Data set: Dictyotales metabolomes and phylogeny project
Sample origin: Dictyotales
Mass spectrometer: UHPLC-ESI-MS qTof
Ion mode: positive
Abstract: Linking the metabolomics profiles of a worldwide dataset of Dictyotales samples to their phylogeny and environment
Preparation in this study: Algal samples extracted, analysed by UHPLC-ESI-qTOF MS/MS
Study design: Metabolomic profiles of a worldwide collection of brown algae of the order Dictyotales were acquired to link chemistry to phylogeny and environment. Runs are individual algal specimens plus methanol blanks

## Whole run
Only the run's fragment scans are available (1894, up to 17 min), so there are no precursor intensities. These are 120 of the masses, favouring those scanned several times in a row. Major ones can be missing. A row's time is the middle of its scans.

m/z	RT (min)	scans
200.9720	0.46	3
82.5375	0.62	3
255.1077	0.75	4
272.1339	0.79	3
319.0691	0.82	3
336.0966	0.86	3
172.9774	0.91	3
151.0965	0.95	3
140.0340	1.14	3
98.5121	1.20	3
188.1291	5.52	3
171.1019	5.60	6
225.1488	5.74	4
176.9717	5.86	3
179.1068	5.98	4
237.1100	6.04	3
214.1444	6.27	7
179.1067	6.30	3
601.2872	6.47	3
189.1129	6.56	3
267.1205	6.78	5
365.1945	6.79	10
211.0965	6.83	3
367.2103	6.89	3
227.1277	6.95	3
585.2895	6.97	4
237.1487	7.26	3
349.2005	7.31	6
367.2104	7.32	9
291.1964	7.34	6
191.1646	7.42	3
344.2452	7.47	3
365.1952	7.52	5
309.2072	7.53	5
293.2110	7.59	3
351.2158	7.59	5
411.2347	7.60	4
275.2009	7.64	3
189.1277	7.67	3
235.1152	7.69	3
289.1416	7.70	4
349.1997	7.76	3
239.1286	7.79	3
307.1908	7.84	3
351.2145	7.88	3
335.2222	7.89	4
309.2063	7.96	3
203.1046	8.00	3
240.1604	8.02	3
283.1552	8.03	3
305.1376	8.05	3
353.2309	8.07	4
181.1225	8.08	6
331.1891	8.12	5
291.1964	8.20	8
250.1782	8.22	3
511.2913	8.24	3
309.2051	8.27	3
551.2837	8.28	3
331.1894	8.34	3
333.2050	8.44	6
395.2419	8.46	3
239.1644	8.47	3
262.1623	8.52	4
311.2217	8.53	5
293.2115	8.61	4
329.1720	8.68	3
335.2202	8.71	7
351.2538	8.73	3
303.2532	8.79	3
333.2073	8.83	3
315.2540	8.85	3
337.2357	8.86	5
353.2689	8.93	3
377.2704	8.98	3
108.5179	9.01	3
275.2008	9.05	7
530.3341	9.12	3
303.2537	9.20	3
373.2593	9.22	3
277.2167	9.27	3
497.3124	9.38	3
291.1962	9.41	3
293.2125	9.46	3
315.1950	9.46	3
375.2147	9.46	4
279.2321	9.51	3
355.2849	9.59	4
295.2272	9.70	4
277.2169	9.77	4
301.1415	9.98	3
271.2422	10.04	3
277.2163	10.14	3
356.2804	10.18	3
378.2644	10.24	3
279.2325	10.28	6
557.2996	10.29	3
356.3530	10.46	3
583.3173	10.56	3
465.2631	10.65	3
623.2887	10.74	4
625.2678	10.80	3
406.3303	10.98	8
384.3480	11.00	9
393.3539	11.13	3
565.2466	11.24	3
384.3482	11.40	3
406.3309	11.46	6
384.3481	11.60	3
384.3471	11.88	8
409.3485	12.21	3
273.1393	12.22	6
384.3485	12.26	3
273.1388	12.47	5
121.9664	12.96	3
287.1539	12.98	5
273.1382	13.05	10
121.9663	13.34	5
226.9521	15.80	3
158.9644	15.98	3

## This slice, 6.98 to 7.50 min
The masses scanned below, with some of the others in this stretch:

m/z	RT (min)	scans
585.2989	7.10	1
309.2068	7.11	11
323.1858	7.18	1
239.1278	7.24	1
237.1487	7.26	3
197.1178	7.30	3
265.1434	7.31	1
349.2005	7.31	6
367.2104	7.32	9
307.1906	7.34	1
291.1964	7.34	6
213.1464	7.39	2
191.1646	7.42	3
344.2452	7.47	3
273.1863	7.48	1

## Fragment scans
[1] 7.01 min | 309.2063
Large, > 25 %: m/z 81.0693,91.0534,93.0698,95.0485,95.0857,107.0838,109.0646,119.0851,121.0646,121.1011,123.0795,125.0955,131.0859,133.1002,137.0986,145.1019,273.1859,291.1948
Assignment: Composition C18H29O4+; not identified further. Confidence 0.99.
Annotated peaks: 81.0693: C6H9+; 91.0534: C7H7+; 93.0698: C7H9+; 95.0485: C6H7O+; 95.0857: C7H11+; 109.0646: C7H9O+; 119.0851: C9H11+; 121.0646: C8H9O+; 121.1011: C9H13+; 125.0955: C8H13O+; 131.0859: C10H11+; 145.1019: C11H13+; 273.1859: C18H25O2+ (2 H2O lost); 291.1948: C18H27O3+ (H2O lost)

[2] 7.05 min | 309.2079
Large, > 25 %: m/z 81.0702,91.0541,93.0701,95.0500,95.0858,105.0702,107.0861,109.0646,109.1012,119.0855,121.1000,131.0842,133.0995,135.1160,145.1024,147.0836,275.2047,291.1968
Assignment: Losses from the precursor: H2O to 291.1968. By mass alone: 119.0855 C9H11+, 109.1012 C8H13+, 107.0861 C8H11+, 105.0702 C8H9+, 95.0858 C7H11+, 93.0701 C7H9+, 91.0541 C7H7+, 81.0702 C6H9+.

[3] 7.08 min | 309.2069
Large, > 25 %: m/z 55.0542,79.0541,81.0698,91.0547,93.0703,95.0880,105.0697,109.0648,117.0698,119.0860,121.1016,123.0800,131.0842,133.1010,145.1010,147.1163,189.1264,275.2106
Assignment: Ion formula probably C18H29O4+. Confidence 0.78.
Annotated peaks: 55.0542: C4H7+; 79.0541: C6H7+; 81.0698: C6H9+; 91.0547: C7H7+; 93.0703: C7H9+; 105.0697: C8H9+; 109.0648: C7H9O+; 117.0698: C9H9+; 119.0860: C9H11+; 121.1016: C9H13+; 123.0800: C8H11O+; 133.1010: C10H13+; 145.1010: C11H13+; 147.1163: C11H15+

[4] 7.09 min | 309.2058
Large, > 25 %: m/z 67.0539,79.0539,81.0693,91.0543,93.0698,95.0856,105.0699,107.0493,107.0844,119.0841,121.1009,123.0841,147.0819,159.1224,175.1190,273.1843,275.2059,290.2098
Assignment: Composition C18H29O4+; not identified further.

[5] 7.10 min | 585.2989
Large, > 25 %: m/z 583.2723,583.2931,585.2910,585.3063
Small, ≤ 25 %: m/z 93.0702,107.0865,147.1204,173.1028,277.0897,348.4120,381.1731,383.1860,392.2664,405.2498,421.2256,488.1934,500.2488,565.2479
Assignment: By mass alone: 173.1028 C6H13N4O2+, 93.0702 C7H9+.

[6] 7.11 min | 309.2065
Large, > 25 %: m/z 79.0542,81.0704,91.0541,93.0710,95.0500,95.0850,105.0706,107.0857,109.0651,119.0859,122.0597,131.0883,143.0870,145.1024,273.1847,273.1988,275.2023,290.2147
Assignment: Composition C18H29O4+; not identified further. Confidence 0.98.
Annotated peaks: 79.0542: C6H7+; 81.0704: C6H9+; 91.0541: C7H7+; 93.0710: C7H9+; 95.0500: C6H7O+; 95.0850: C7H11+; 105.0706: C8H9+; 107.0857: C8H11+; 109.0651: C7H9O+; 119.0859: C9H11+; 273.1847: C18H25O2+ (2 H2O lost)

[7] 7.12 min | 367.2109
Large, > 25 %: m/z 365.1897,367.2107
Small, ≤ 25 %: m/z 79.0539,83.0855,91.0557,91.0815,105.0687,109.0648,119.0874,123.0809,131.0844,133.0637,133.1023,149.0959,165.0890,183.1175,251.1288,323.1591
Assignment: Ion formula probably C20H31O6+.

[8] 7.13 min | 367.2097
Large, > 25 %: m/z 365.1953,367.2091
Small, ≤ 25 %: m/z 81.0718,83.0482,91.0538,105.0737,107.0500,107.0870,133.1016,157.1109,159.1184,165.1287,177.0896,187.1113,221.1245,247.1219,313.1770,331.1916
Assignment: By mass alone: 133.1016 C10H13+, 91.0538 C7H7+.

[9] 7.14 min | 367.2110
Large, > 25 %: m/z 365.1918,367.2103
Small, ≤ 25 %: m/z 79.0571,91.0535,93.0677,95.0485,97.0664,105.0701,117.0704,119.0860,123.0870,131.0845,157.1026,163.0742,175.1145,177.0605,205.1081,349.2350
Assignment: Ion formula probably C20H31O6+.

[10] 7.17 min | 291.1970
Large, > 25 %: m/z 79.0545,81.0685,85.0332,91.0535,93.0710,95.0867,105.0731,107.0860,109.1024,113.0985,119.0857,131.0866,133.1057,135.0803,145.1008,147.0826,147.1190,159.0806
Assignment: Composition C18H27O3+; not identified further. This scan alone may not settle the call.

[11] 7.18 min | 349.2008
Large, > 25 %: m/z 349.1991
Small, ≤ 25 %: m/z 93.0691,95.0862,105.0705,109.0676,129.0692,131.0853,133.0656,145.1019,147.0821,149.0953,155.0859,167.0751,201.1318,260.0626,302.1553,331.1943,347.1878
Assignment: By mass alone: 155.0859 C12H11+, 145.1019 C11H13+, 131.0853 C10H11+, 105.0705 C8H9+, 95.0862 C7H11+.

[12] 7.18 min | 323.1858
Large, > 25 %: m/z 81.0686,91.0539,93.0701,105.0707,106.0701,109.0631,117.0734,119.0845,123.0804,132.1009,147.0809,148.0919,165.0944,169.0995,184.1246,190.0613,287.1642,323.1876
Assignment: Ion formula probably C18H27O5+.

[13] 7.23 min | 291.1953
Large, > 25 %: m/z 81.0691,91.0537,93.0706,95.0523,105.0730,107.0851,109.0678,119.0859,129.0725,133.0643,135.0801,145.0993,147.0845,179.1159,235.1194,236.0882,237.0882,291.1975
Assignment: By mass alone: 119.0859 C9H11+, 107.0851 C8H11+, 93.0706 C7H9+, 91.0537 C7H7+.

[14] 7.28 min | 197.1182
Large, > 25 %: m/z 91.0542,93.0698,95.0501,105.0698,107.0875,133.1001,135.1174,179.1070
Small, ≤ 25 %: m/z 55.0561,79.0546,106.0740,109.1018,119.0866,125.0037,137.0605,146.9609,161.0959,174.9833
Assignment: [M+H]+ of C11H16O3; best candidate, uncertain: Loliolide, CC1(C)CC(O)CC2(C)OC(=O)C=C12. This scan alone may not settle the call. Confidence 0.54.
Annotated peaks: 79.0546: C6H7+; 91.0542: C7H7+; 93.0698: C7H9+; 95.0501: C6H7O+; 105.0698: C8H9+ (C3H8O3 lost); 109.1018: C8H13+ (C3H4O3 lost); 119.0866: C9H11+ (C2H6O3 lost); 135.1174: C10H15+ (CH2O3 lost); 137.0605: C8H9O2+ (C3H8O lost); 161.0959: C11H13O+ (2 H2O lost); 179.1070: C11H15O2+ (H2O lost)
Possible structures for C11H16O3 [M+H]+ (probability): Loliolide, CC1(C)CC(O)CC2(C)OC(=O)C=C12 0.54; 7-ethyl-8-hydroxy-4-oxatricyclo[5.2.1.02,6]decan-3-one, CCC12CC(CC1O)C1C(=O)OCC12 0.04; 11,13-dioxadispiro[4.0.46.35]tridecan-12-one, O=C1OC2(CCCC2)C2(CCCC2)O1 0.03; other 0.39

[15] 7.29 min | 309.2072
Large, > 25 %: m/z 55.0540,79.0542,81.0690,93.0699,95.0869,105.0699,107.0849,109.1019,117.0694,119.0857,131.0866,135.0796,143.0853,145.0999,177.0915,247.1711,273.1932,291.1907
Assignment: Ion formula probably C18H29O4+. Confidence 0.73.
Annotated peaks: 55.0540: C4H7+; 79.0542: C6H7+; 81.0690: C6H9+; 93.0699: C7H9+; 105.0699: C8H9+; 107.0849: C8H11+; 109.1019: C8H13+; 117.0694: C9H9+; 119.0857: C9H11+; 131.0866: C10H11+; 135.0796: C9H11O+; 143.0853: C11H11+; 177.0915: C11H13O2+

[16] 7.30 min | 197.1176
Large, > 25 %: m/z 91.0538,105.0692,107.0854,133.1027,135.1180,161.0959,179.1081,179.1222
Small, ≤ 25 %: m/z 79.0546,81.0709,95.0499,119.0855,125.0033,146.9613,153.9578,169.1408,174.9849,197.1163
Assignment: [M+H]+ of C11H16O3; best candidate, uncertain: Loliolide, CC1(C)CC(O)CC2(C)OC(=O)C=C12.

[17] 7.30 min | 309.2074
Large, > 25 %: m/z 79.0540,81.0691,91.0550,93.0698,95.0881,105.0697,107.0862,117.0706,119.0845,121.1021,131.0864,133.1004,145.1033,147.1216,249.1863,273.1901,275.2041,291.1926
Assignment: Composition C18H29O4+; not identified further. This scan alone may not settle the call. Confidence 0.97.
Annotated peaks: 79.0540: C6H7+; 81.0691: C6H9+; 91.0550: C7H7+; 93.0698: C7H9+; 105.0697: C8H9+; 107.0862: C8H11+; 117.0706: C9H9+; 121.1021: C9H13+; 131.0864: C10H11+; 133.1004: C10H13+

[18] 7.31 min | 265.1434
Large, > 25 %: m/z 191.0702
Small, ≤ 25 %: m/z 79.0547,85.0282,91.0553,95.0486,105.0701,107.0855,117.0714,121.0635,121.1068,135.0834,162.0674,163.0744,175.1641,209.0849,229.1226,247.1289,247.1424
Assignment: Likely formula C15H20O4 ([M+H]+, ion C15H21O4+). Confidence 0.86.
Annotated peaks: 79.0547: C6H7+; 85.0282: C4H5O2+; 91.0553: C7H7+; 95.0486: C6H7O+; 105.0701: C8H9+; 107.0855: C8H11+; 191.0702: C11H11O3+ (C4H10O lost); 229.1226: C15H17O2+ (2 H2O lost)

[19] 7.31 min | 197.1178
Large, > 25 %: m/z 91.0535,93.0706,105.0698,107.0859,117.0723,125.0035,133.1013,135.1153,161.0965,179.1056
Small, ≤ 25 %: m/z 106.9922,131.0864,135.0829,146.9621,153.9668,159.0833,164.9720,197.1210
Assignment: Composition C11H17O3+; not identified further. This scan alone may not settle the call.

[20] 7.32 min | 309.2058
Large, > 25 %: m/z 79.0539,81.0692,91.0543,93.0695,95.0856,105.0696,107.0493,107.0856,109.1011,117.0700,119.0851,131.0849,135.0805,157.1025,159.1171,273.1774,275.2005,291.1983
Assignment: Composition C18H29O4+; not identified further. Confidence 1.00.
Annotated peaks: 79.0539: C6H7+; 81.0692: C6H9+; 91.0543: C7H7+; 93.0695: C7H9+; 95.0856: C7H11+; 105.0696: C8H9+; 107.0493: C7H7O+; 107.0856: C8H11+; 109.1011: C8H13+; 117.0700: C9H9+; 119.0851: C9H11+; 131.0849: C10H11+; 135.0805: C9H11O+; 159.1171: C12H15+

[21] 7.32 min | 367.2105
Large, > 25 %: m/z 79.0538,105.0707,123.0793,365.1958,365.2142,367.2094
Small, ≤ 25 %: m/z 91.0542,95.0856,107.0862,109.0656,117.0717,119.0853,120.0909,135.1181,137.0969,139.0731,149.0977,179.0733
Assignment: By mass alone: 137.0969 C9H13O+, 119.0853 C9H11+, 109.0656 C7H9O+, 107.0862 C8H11+, 95.0856 C7H11+, 91.0542 C7H7+, 79.0538 C6H7+.

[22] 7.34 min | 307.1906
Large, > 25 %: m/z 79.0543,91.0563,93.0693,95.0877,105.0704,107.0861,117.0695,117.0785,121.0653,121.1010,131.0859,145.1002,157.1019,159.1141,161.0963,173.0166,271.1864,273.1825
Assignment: Composition C18H27O4+; not identified further.

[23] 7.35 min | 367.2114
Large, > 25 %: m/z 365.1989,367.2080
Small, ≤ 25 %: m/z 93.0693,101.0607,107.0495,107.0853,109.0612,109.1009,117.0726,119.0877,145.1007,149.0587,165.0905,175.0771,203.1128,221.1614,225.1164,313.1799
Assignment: Losses from the precursor: 3 H2O to 313.1799. By mass alone: 145.1007 C11H13+, 109.1009 C8H13+, 107.0853 C8H11+, 107.0495 C7H7O+, 93.0693 C7H9+.

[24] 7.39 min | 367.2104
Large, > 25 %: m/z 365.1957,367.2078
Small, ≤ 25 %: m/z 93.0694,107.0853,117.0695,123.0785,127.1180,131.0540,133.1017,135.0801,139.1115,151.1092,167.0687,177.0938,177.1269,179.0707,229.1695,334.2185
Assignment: Ion formula probably C20H31O6+. This scan alone may not settle the call.

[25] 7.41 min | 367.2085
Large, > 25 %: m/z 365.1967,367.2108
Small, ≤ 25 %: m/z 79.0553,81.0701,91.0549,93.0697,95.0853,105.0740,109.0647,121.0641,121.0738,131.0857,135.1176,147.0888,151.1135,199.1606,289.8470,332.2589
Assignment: By mass alone: 135.1176 C10H15+, 131.0857 C10H11+, 109.0647 C7H9O+, 95.0853 C7H11+, 93.0697 C7H9+, 91.0549 C7H7+, 81.0701 C6H9+.

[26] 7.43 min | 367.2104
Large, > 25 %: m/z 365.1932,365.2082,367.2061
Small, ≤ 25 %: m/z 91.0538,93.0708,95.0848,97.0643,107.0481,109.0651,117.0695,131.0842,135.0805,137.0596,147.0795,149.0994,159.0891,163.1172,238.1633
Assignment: By mass alone: 135.0805 C9H11O+, 117.0695 C9H9+, 109.0651 C7H9O+, 91.0538 C7H7+.

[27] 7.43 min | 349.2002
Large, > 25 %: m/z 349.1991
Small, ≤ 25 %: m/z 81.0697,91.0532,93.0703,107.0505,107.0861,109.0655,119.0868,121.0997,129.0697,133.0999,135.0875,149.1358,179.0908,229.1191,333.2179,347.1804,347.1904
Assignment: By mass alone: 129.0697 C10H9+, 109.0655 C7H9O+, 107.0861 C8H11+, 93.0703 C7H9+, 81.0697 C6H9+.

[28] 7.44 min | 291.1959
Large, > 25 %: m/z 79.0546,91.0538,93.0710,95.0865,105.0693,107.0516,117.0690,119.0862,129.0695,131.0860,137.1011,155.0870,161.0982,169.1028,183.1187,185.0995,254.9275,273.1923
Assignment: Composition C18H27O3+; not identified further.

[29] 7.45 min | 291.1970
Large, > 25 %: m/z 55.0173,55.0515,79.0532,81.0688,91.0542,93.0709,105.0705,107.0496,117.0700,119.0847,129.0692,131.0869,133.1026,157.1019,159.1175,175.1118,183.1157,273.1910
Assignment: Composition C18H27O3+; not identified further. This scan alone may not settle the call.

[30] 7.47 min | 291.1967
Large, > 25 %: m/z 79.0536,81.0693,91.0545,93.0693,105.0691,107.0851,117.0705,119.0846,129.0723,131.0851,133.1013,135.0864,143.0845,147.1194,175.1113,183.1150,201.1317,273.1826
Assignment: Composition C18H27O3+; not identified further. This scan alone may not settle the call. Confidence 0.97.
Annotated peaks: 79.0536: C6H7+; 81.0693: C6H9+; 91.0545: C7H7+; 93.0693: C7H9+; 105.0691: C8H9+; 107.0851: C8H11+; 117.0705: C9H9+; 131.0851: C10H11+; 133.1013: C10H13+; 175.1113: C12H15O+
Possible structures for C18H26O3 [M+H]+ (probability): Inocoterone acetate, CCC1=C2CCC3(C)C(OC(C)=O)CCC3C2CCC1=O 0.09; CC12CCC3C4CCC(=O)C(=O)C4CCC3C1CCC2O 0.03; other 0.88

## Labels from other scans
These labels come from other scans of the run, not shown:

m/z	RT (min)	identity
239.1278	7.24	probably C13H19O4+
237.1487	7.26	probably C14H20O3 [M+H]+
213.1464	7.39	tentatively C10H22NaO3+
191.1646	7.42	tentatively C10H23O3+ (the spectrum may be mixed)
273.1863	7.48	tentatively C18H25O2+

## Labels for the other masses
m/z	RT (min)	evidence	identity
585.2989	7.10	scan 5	unlabelled
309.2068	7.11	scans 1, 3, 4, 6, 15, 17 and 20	C18H29O4+
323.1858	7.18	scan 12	tentatively C18H27O5+
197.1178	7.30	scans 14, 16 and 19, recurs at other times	tentatively Loliolide, C11H16O3 [M+H]+ (perhaps background, or a peak's tail)
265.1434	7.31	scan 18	probably C15H20O4 [M+H]+
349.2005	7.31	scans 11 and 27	unlabelled
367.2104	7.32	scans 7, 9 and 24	tentatively C20H31O6+
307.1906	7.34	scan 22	probably C18H27O4+
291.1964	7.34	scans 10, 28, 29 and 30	probably C18H27O3+
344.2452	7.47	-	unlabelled